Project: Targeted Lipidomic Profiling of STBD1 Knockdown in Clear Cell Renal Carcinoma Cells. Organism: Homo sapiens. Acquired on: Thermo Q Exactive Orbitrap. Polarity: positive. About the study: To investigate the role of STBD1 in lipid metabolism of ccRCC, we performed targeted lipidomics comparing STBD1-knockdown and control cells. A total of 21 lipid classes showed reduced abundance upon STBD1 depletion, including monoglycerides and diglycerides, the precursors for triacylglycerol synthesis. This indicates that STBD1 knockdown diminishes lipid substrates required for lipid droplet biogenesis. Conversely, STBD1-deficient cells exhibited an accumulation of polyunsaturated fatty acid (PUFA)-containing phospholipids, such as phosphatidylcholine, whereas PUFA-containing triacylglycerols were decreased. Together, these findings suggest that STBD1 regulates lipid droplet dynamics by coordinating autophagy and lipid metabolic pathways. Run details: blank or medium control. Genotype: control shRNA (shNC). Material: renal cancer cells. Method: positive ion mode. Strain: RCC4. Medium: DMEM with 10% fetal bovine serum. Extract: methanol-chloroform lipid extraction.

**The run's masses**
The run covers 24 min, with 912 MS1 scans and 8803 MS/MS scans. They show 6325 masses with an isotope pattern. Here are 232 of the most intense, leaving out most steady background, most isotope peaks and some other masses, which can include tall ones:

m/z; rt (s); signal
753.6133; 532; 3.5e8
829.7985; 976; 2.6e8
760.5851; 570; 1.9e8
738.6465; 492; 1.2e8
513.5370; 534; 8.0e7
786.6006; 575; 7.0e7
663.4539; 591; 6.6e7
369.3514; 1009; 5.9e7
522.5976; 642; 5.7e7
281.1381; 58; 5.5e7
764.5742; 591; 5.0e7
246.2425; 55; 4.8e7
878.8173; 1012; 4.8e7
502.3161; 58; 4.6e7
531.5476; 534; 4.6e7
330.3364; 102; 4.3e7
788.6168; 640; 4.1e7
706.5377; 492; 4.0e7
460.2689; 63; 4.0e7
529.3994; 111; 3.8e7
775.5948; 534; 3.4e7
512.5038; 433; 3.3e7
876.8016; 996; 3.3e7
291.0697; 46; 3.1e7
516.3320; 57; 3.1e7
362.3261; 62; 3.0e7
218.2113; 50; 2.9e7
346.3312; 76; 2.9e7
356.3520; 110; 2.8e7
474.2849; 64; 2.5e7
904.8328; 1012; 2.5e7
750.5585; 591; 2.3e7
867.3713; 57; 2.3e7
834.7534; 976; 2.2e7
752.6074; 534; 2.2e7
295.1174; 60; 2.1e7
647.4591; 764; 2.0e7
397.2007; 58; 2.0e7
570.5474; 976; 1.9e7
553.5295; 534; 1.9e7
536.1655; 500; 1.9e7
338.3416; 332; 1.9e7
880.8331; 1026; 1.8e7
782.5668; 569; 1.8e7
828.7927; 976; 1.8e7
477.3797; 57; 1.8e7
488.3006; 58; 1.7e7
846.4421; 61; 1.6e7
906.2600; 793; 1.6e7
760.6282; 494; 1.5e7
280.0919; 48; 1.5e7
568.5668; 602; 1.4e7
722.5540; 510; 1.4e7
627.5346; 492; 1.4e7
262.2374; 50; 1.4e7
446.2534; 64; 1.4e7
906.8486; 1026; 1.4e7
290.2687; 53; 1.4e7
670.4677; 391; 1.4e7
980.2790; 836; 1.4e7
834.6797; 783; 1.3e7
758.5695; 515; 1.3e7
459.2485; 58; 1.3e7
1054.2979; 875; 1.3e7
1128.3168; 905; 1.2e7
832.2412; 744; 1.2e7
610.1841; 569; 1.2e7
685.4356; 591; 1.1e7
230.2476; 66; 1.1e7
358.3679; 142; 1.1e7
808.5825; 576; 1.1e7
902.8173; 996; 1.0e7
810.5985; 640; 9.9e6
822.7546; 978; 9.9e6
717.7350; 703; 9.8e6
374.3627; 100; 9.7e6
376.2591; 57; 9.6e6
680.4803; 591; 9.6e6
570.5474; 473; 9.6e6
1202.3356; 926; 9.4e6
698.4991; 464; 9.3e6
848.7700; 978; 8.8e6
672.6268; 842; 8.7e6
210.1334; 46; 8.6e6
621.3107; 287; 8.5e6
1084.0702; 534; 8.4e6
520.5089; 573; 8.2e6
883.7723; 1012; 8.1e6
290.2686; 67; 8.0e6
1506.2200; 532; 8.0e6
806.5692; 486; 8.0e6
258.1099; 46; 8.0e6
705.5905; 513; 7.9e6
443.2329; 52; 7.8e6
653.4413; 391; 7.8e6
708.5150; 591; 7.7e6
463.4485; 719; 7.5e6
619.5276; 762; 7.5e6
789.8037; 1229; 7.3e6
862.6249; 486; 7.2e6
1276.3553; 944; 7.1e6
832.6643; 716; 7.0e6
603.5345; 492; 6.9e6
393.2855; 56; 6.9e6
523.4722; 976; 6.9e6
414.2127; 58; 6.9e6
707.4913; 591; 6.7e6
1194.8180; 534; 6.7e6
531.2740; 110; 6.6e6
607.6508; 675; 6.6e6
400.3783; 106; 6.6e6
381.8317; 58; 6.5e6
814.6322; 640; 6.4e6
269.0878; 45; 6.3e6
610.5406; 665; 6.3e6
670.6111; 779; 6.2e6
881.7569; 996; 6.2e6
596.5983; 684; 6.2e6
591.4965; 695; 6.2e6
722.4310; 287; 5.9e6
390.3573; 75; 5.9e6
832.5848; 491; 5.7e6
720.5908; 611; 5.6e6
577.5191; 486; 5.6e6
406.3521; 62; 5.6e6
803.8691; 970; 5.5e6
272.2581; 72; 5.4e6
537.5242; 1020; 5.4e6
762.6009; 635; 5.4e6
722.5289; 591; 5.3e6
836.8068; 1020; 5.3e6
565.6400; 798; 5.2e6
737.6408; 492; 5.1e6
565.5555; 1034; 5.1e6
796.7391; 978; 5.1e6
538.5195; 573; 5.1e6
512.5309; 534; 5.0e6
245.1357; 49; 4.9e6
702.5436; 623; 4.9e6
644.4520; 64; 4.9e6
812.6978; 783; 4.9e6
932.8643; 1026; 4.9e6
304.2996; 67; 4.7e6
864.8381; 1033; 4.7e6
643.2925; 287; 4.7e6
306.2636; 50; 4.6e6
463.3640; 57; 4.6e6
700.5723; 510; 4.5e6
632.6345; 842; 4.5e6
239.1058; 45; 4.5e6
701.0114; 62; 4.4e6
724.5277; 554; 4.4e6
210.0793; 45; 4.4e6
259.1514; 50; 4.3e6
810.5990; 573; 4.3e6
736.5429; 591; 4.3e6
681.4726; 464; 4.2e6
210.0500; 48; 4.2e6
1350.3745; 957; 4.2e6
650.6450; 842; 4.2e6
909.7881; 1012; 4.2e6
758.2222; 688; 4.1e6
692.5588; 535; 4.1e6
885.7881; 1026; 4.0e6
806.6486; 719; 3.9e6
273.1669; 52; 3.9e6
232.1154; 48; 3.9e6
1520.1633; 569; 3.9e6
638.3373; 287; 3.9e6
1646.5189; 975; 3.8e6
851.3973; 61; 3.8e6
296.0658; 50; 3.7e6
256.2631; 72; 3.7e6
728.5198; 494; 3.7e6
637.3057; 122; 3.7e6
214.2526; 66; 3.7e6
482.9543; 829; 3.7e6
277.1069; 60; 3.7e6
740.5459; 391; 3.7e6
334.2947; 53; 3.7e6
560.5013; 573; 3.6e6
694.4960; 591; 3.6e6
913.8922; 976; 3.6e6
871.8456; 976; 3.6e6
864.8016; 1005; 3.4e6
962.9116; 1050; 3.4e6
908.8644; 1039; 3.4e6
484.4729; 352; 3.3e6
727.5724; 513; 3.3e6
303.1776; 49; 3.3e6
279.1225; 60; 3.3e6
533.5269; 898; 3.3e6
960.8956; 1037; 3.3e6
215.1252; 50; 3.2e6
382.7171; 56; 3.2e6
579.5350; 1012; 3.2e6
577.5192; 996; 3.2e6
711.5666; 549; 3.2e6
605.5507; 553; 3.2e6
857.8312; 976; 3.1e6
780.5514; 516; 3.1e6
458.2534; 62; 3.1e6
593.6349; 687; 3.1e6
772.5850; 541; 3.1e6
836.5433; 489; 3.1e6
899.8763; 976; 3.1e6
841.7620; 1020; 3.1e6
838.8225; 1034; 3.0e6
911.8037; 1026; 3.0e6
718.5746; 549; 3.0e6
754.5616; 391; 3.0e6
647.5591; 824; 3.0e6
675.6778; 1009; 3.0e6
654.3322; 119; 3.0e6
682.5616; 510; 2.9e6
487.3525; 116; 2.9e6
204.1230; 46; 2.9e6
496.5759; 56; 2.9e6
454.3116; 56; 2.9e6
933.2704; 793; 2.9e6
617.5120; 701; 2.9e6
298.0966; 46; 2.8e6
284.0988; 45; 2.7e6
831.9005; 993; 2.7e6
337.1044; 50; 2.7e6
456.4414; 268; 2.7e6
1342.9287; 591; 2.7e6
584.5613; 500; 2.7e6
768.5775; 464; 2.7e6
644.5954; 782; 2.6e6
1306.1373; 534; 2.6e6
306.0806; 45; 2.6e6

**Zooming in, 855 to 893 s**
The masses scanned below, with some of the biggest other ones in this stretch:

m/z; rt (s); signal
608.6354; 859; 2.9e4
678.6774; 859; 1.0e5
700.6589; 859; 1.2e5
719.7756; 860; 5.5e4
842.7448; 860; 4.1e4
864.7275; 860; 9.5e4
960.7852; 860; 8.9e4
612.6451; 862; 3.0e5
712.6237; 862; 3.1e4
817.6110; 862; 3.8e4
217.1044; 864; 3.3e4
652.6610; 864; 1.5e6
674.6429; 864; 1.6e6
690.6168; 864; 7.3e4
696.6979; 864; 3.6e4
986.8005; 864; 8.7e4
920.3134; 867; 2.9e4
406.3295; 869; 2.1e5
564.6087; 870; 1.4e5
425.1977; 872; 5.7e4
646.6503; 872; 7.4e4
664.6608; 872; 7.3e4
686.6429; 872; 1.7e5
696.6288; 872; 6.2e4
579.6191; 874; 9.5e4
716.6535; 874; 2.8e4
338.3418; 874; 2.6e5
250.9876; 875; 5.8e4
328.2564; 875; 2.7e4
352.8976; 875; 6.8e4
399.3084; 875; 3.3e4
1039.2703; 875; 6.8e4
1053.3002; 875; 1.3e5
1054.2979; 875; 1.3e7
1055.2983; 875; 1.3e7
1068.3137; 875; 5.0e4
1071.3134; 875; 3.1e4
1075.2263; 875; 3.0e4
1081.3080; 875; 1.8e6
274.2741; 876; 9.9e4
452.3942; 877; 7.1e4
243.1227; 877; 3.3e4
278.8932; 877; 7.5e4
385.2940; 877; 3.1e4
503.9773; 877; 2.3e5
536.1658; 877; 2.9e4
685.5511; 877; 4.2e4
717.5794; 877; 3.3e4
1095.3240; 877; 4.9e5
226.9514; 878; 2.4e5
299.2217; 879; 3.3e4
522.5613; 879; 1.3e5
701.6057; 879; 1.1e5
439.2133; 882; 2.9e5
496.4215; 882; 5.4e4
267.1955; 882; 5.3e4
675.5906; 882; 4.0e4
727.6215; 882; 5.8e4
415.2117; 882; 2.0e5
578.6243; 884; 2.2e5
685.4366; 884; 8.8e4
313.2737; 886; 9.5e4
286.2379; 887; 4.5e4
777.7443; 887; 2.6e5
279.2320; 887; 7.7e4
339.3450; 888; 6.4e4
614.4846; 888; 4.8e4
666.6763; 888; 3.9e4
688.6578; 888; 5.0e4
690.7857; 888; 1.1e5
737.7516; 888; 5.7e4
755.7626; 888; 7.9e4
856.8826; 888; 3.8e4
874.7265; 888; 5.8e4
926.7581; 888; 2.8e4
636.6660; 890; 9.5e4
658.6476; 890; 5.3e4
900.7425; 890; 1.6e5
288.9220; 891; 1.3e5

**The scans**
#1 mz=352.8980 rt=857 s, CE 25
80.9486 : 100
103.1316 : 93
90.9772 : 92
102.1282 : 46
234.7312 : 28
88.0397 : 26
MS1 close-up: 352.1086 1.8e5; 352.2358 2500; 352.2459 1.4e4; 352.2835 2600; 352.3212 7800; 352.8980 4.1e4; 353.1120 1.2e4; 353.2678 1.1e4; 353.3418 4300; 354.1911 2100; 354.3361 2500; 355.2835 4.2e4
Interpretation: Likely salt cluster ion: C4O4ClF6Na4+. Confidence 0.81.

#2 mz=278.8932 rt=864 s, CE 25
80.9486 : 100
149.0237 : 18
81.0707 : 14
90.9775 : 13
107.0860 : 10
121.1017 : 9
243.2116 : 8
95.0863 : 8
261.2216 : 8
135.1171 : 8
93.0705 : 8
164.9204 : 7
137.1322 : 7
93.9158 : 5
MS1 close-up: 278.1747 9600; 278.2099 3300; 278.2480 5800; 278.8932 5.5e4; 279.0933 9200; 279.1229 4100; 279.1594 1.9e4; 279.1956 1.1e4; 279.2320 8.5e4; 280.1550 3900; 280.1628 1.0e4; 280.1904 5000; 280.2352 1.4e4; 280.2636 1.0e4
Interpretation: Formula: undetermined. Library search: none. The spectrum may be mixed.

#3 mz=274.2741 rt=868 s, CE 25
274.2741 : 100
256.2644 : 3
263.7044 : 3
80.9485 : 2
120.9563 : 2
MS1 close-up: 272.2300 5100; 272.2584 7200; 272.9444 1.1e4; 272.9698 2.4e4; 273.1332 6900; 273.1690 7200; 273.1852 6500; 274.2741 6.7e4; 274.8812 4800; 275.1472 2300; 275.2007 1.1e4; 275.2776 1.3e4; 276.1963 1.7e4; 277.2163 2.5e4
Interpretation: Composition C16H36NO2+; not identified further.

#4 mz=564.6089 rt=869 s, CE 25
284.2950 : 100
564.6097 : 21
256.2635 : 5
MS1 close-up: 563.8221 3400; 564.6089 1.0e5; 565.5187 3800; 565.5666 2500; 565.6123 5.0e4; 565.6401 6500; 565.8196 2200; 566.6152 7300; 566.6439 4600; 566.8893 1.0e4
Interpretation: Tentative composition C38H78NO+.

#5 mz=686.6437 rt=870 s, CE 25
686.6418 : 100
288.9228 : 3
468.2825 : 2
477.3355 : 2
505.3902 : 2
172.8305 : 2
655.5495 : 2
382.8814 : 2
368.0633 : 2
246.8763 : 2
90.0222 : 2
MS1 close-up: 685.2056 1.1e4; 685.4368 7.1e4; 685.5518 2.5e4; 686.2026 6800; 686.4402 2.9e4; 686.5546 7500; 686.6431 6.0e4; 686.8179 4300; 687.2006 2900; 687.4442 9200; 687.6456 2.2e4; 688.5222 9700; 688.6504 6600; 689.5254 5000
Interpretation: Composition C43H85NNaO3+; not identified further. This ion alone may not settle the call.

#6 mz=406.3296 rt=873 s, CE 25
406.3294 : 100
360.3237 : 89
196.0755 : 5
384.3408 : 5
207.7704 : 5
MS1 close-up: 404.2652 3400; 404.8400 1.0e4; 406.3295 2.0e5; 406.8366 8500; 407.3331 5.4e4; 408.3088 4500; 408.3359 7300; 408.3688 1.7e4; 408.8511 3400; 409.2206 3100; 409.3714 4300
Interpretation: Tentative composition C23H45NNaO3+.

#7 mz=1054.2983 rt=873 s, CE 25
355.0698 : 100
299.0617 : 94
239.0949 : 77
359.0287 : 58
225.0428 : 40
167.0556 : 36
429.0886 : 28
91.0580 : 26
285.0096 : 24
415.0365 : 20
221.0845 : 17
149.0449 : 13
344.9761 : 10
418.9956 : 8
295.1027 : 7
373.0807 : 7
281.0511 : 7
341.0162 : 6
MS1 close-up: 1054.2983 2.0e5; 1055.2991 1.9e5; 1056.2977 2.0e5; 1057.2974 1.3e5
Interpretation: Reads as siloxane background ion. Confidence 0.95.

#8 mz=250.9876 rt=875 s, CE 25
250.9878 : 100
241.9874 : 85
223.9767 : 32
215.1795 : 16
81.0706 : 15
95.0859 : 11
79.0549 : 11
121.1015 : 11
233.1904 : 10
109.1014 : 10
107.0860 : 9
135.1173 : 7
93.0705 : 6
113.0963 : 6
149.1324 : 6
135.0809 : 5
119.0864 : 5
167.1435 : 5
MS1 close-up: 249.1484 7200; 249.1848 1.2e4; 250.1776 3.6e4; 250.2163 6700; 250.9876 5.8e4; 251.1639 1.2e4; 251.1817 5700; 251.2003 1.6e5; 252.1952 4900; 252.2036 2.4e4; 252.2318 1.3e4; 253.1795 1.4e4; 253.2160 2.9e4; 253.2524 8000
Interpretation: Neutral losses: HCN to 223.9767. Formula: undetermined. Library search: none. The spectrum may be mixed.

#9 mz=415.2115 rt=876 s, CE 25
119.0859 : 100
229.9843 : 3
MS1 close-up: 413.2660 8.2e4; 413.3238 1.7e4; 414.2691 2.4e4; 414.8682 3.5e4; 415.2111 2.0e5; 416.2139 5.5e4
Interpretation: Tentative composition C24H31O6+. Confidence 0.86.
Peak assignments: 119.0859: C9H11+
Possible structures (probability): Schizandrin, COc1cc2c(c(OC)c1OC)-c1c(cc(OC)c(OC)c1OC)CC(C)(O)C(C)C2 as [M+H-H2O]+ (0.47); Dimethyldibenzylidene sorbitol, Cc1ccc(C2OC3COC(c4ccc(C)c(C)c4)OC3C(C(O)CO)O2)cc1C as [M+H]+ (0.04); something else (0.49)

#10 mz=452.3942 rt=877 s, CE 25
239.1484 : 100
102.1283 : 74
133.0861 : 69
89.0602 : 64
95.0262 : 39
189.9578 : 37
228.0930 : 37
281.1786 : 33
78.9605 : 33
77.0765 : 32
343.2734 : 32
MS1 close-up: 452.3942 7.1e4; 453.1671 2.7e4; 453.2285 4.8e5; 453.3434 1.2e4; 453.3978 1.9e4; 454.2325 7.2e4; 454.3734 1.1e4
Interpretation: Tentative composition C24H54NO6+.

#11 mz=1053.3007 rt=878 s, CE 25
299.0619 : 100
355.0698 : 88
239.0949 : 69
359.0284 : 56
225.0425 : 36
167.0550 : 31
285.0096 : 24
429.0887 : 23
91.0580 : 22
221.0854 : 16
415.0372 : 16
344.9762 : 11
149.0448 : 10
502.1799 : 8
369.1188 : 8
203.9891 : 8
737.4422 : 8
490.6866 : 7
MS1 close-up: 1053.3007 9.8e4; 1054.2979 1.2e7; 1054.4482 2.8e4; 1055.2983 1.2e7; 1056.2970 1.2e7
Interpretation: Reads as siloxane background ion. Confidence 0.95.

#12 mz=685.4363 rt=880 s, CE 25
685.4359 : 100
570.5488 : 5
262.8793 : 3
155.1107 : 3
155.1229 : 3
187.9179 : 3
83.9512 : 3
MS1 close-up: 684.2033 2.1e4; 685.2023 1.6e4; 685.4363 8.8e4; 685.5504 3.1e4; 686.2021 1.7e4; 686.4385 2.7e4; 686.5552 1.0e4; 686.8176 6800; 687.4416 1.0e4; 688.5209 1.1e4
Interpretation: Composition C42H63NaO4P+; not identified further. This ion alone may not settle the call.

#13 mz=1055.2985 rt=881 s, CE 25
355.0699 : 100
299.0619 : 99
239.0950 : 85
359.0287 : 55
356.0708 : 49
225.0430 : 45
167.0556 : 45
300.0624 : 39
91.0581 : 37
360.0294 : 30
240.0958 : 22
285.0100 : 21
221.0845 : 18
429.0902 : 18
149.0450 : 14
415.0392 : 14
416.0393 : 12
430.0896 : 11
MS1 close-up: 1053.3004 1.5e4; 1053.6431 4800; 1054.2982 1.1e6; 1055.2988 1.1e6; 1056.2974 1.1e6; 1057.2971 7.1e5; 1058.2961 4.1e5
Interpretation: Reads as siloxane background ion. Confidence 0.95.

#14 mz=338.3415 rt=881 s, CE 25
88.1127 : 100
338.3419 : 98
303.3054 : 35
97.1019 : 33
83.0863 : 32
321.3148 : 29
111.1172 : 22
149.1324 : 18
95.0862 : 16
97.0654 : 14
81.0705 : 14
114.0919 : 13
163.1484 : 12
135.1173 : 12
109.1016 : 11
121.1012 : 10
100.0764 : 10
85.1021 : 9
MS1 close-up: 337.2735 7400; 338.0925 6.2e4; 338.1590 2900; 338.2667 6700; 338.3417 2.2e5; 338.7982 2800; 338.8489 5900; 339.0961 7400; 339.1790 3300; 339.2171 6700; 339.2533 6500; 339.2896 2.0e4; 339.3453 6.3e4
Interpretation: Ion C22H44NO+, likely [M+H]+ of C22H43NO; structure open. Confidence 0.91. Likely class: Fatty Acyls.
Peak assignments: 338.3419: C22H44NO+ precursor; 303.3054: C22H39+ (H2O + NH3 lost); 163.1484: C12H19+; 149.1324: C11H17+; 135.1173: C10H15+; 121.1012: C9H13+; 114.0919: C6H12NO+; 111.1172: C8H15+; 109.1016: C8H13+; 100.0764: C5H10NO+; 97.1019: C7H13+; 97.0654: C6H9O+; 95.0862: C7H11+; 88.1127: C5H14N+; 85.1021: C6H13+; 83.0863: C6H11+; 81.0705: C6H9+

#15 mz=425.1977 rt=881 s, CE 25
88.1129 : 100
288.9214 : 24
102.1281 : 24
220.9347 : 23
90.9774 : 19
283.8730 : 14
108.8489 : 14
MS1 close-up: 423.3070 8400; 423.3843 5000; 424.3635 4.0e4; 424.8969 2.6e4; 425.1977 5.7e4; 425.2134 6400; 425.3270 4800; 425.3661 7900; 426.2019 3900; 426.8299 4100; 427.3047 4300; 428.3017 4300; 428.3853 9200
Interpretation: Small ions: 102.1281 C6H16N+, 88.1129 C5H14N+. Formula: undetermined. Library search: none.

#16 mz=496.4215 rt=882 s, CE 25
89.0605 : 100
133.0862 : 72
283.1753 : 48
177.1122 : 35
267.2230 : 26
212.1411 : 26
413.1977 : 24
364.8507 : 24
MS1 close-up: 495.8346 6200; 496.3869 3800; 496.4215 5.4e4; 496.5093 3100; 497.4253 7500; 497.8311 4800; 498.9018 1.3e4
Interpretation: Ion C26H58NO7+, likely [M+NH4]+ of C26H54O7; structure open. Confidence 0.88.

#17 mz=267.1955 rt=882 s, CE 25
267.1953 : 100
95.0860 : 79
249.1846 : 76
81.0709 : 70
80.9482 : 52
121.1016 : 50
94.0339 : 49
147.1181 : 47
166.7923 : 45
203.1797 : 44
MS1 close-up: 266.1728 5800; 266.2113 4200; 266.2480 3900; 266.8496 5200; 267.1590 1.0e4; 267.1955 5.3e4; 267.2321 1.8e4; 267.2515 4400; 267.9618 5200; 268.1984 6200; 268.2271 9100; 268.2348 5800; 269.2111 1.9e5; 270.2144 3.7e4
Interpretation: Tentative composition C16H27O3+. Confidence 0.84.
Peak assignments: 267.1953: C16H27O3+ precursor; 203.1797: C15H23+ (CH2O2 + H2O lost); 147.1181: C11H15+; 121.1016: C9H13+; 95.0860: C7H11+; 81.0709: C6H9+

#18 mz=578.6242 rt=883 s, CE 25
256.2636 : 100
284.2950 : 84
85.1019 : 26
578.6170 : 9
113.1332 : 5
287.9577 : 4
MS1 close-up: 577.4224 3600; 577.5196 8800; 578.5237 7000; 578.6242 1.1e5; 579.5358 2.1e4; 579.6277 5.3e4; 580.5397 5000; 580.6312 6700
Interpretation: Small ions: 113.1332 C8H17+, 85.1019 C6H13+. Formula: undetermined. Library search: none.

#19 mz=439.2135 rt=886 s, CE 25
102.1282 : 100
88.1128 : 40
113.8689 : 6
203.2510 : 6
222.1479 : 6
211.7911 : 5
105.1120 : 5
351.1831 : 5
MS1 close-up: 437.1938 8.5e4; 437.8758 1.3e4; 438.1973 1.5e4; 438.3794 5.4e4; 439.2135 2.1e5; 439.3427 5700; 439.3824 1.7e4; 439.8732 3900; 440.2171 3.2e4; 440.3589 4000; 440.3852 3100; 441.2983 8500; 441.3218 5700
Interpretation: Small ions: 102.1282 C6H16N+, 88.1128 C5H14N+. Formula candidates: C27H27N4O2+, score 0.11. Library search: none.

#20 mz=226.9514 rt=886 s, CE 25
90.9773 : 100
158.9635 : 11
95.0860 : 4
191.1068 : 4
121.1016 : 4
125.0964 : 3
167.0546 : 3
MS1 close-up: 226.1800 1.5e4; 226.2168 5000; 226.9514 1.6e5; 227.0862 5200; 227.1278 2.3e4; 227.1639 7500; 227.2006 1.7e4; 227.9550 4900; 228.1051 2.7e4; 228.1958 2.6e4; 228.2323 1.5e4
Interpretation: Reads as salt cluster ion. Confidence 0.97.

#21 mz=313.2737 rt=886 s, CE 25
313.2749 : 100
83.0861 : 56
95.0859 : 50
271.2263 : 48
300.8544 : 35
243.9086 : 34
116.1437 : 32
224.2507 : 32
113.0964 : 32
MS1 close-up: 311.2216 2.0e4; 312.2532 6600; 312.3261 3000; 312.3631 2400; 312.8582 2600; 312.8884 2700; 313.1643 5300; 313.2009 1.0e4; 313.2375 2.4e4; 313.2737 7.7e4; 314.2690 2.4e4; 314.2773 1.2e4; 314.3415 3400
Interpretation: Tentative composition C19H37O3+. Confidence 0.86.
Peak assignments: 313.2749: C19H37O3+ precursor; 113.0964: C7H13O+; 95.0859: C7H11+; 83.0861: C6H11+

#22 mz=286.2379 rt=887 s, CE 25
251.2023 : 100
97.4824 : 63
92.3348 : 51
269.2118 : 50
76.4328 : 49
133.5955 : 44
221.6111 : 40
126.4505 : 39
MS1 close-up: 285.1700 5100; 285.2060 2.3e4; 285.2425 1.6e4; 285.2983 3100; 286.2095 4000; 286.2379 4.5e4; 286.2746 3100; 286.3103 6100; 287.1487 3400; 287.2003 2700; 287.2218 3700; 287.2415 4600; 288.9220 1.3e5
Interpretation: Composition C16H32NO3+; not identified further. Some main peaks are unassigned, so the spectrum may be mixed.

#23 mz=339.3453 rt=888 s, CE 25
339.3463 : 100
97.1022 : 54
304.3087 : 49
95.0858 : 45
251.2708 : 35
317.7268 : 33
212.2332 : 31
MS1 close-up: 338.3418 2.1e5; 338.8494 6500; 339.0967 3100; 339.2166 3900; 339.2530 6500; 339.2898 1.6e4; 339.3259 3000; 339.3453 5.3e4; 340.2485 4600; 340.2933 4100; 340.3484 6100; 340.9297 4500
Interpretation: Composition C22H44NO+; not identified further. What was isolated is the M+1 isotope of that ion.

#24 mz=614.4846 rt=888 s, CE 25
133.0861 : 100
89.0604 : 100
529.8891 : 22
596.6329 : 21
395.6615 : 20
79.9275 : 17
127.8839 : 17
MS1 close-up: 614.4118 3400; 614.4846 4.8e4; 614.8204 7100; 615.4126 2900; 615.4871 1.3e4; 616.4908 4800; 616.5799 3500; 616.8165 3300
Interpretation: Tentative composition C31H68NO10+. Confidence 0.63.
Peak assignments: 133.0861: C6H13O3+; 89.0604: C4H9O2+
Possible structures for C31H64O10 [M+NH4]+ (probability): CCCCCCCCCCCCCOCCOCCOCCOCCOCCOCCOCCOCCOCCO (0.22); something else (0.78)

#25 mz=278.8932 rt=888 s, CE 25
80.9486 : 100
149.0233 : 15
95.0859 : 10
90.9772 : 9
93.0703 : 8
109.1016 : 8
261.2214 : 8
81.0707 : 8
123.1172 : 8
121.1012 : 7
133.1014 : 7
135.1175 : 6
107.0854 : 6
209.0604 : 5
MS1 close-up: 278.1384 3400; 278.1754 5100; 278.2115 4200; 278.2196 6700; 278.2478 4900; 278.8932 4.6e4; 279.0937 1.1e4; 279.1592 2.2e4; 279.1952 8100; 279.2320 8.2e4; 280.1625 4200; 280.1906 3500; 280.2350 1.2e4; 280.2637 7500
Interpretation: Formula: undetermined. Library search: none. The spectrum may be mixed.

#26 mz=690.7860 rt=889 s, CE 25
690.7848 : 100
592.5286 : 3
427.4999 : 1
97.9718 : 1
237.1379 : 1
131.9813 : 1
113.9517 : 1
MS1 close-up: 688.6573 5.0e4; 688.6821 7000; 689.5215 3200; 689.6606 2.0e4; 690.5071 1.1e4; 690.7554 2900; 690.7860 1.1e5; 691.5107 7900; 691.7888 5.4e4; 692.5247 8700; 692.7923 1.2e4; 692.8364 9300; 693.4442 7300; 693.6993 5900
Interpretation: Reads as inorganic or metal-containing ion. Confidence 0.65.

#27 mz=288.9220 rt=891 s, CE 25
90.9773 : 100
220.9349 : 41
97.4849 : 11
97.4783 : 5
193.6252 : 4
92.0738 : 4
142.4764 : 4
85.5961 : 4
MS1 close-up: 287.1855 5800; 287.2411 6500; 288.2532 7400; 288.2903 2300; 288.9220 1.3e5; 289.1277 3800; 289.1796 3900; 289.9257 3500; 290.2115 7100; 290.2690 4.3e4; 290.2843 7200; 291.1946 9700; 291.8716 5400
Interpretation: Reads as inorganic or metal-containing ion. A better scan would help confirm this. Confidence 0.78.

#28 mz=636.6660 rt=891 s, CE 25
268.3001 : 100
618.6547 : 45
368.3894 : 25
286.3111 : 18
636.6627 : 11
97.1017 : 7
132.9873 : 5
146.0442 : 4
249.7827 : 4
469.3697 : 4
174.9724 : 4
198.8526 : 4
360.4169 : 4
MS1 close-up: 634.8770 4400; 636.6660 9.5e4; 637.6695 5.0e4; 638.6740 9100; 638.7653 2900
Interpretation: Composition C42H86NO2+; not identified further.

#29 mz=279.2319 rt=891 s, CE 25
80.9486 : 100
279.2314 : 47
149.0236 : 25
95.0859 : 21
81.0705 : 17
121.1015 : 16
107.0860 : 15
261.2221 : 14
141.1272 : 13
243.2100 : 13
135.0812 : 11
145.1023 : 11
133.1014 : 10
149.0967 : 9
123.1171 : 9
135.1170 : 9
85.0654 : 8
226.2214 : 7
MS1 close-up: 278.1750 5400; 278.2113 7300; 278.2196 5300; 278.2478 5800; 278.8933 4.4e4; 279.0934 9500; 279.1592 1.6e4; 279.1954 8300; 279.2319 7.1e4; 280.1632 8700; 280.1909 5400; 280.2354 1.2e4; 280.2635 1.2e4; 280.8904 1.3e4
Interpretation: Composition C18H31O2+; not identified further. The spectrum may be mixed.

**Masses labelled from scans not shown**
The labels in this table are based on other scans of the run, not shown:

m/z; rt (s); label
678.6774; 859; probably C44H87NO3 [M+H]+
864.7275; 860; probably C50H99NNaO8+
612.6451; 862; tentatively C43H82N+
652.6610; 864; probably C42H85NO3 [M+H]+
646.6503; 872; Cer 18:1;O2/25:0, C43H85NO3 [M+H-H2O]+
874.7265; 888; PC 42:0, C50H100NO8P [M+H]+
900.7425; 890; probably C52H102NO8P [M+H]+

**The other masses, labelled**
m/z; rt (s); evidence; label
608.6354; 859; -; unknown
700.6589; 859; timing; probably [M+Na]+ of the molecule that gives 678.6774 (C44H87NO3)
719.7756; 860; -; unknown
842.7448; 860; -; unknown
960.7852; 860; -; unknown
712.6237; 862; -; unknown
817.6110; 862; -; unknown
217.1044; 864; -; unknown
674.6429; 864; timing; probably [M+Na]+ of the molecule that gives 652.6610 (C42H85NO3)
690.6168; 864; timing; probably [M+K]+ of the molecule that gives 652.6610 (C42H85NO3)
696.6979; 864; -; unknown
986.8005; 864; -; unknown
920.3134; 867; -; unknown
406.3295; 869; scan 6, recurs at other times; tentatively C23H45NNaO3+ (perhaps background, or a peak's tail)
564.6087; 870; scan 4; tentatively C38H78NO+
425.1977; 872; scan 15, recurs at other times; unknown (perhaps background, or a peak's tail)
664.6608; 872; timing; probably [M+H]+ of the molecule that gives 646.6503 (Cer 18:1;O2/25:0)
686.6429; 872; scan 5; probably C43H85NNaO3+
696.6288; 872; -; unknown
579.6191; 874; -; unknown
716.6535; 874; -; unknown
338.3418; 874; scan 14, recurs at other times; probably C22H43NO [M+H]+ (perhaps background, or a peak's tail)
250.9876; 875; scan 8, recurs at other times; unknown (perhaps background, or a peak's tail)
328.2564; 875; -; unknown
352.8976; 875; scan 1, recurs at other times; probably a salt cluster ion (perhaps background, or a peak's tail)
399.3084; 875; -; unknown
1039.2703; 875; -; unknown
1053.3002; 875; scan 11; probably a siloxane background ion
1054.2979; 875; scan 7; probably a siloxane background ion
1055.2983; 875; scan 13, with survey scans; probably an isotope peak of 1054.2979
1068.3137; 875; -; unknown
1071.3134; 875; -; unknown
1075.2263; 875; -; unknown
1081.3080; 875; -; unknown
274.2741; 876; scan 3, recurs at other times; probably C16H36NO2+ (perhaps background, or a peak's tail)
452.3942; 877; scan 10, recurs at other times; tentatively C24H54NO6+ (perhaps background, or a peak's tail)
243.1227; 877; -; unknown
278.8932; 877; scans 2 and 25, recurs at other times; unknown (perhaps background, or a peak's tail)
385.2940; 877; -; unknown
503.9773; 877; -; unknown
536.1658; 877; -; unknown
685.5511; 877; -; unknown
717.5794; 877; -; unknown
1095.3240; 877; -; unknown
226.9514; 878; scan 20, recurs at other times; probably a salt cluster ion (perhaps background, or a peak's tail)
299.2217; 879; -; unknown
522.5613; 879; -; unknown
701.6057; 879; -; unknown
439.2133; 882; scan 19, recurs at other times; unknown (perhaps background, or a peak's tail)
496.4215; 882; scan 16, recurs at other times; probably C26H54O7 [M+NH4]+ (perhaps background, or a peak's tail)
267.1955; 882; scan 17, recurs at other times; tentatively C16H27O3+ (perhaps background, or a peak's tail)
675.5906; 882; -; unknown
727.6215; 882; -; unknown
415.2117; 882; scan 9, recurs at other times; tentatively C24H31O6+ (perhaps background, or a peak's tail)
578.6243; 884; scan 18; unknown
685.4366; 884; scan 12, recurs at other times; probably C42H63NaO4P+ (perhaps background, or a peak's tail)
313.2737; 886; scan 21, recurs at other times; tentatively C19H37O3+ (perhaps background, or a peak's tail)
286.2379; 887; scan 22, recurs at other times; probably C16H32NO3+ (the spectrum may be mixed) (perhaps background, or a peak's tail)
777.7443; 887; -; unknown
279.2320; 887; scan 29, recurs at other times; probably C18H31O2+ (the spectrum may be mixed) (perhaps background, or a peak's tail)
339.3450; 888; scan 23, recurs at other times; perhaps an isotope peak of C22H44NO+ (perhaps background, or a peak's tail)
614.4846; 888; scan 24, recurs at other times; tentatively C31H68NO10+ (perhaps background, or a peak's tail)
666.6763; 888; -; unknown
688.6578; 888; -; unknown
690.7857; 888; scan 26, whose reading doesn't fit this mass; unknown
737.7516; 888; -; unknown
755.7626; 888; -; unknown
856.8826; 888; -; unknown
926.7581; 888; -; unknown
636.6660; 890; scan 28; probably C42H86NO2+
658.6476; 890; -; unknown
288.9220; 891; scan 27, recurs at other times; probably an inorganic or metal-containing ion (perhaps background, or a peak's tail)

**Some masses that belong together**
- At 859 s, 2 masses probably come from one molecule, C44H87NO3: 678.6774 [M+H]+ and 700.6589 [M+Na]+.
- At 864 s, 3 masses probably come from one molecule, C42H85NO3: 652.6610 [M+H]+, 674.6429 [M+Na]+ and 690.6168 [M+K]+.
- At 872 s, 2 masses probably come from one molecule, Cer 18:1;O2/25:0 (C43H85NO3): 646.6503 [M+H-H2O]+ and 664.6608 [M+H]+.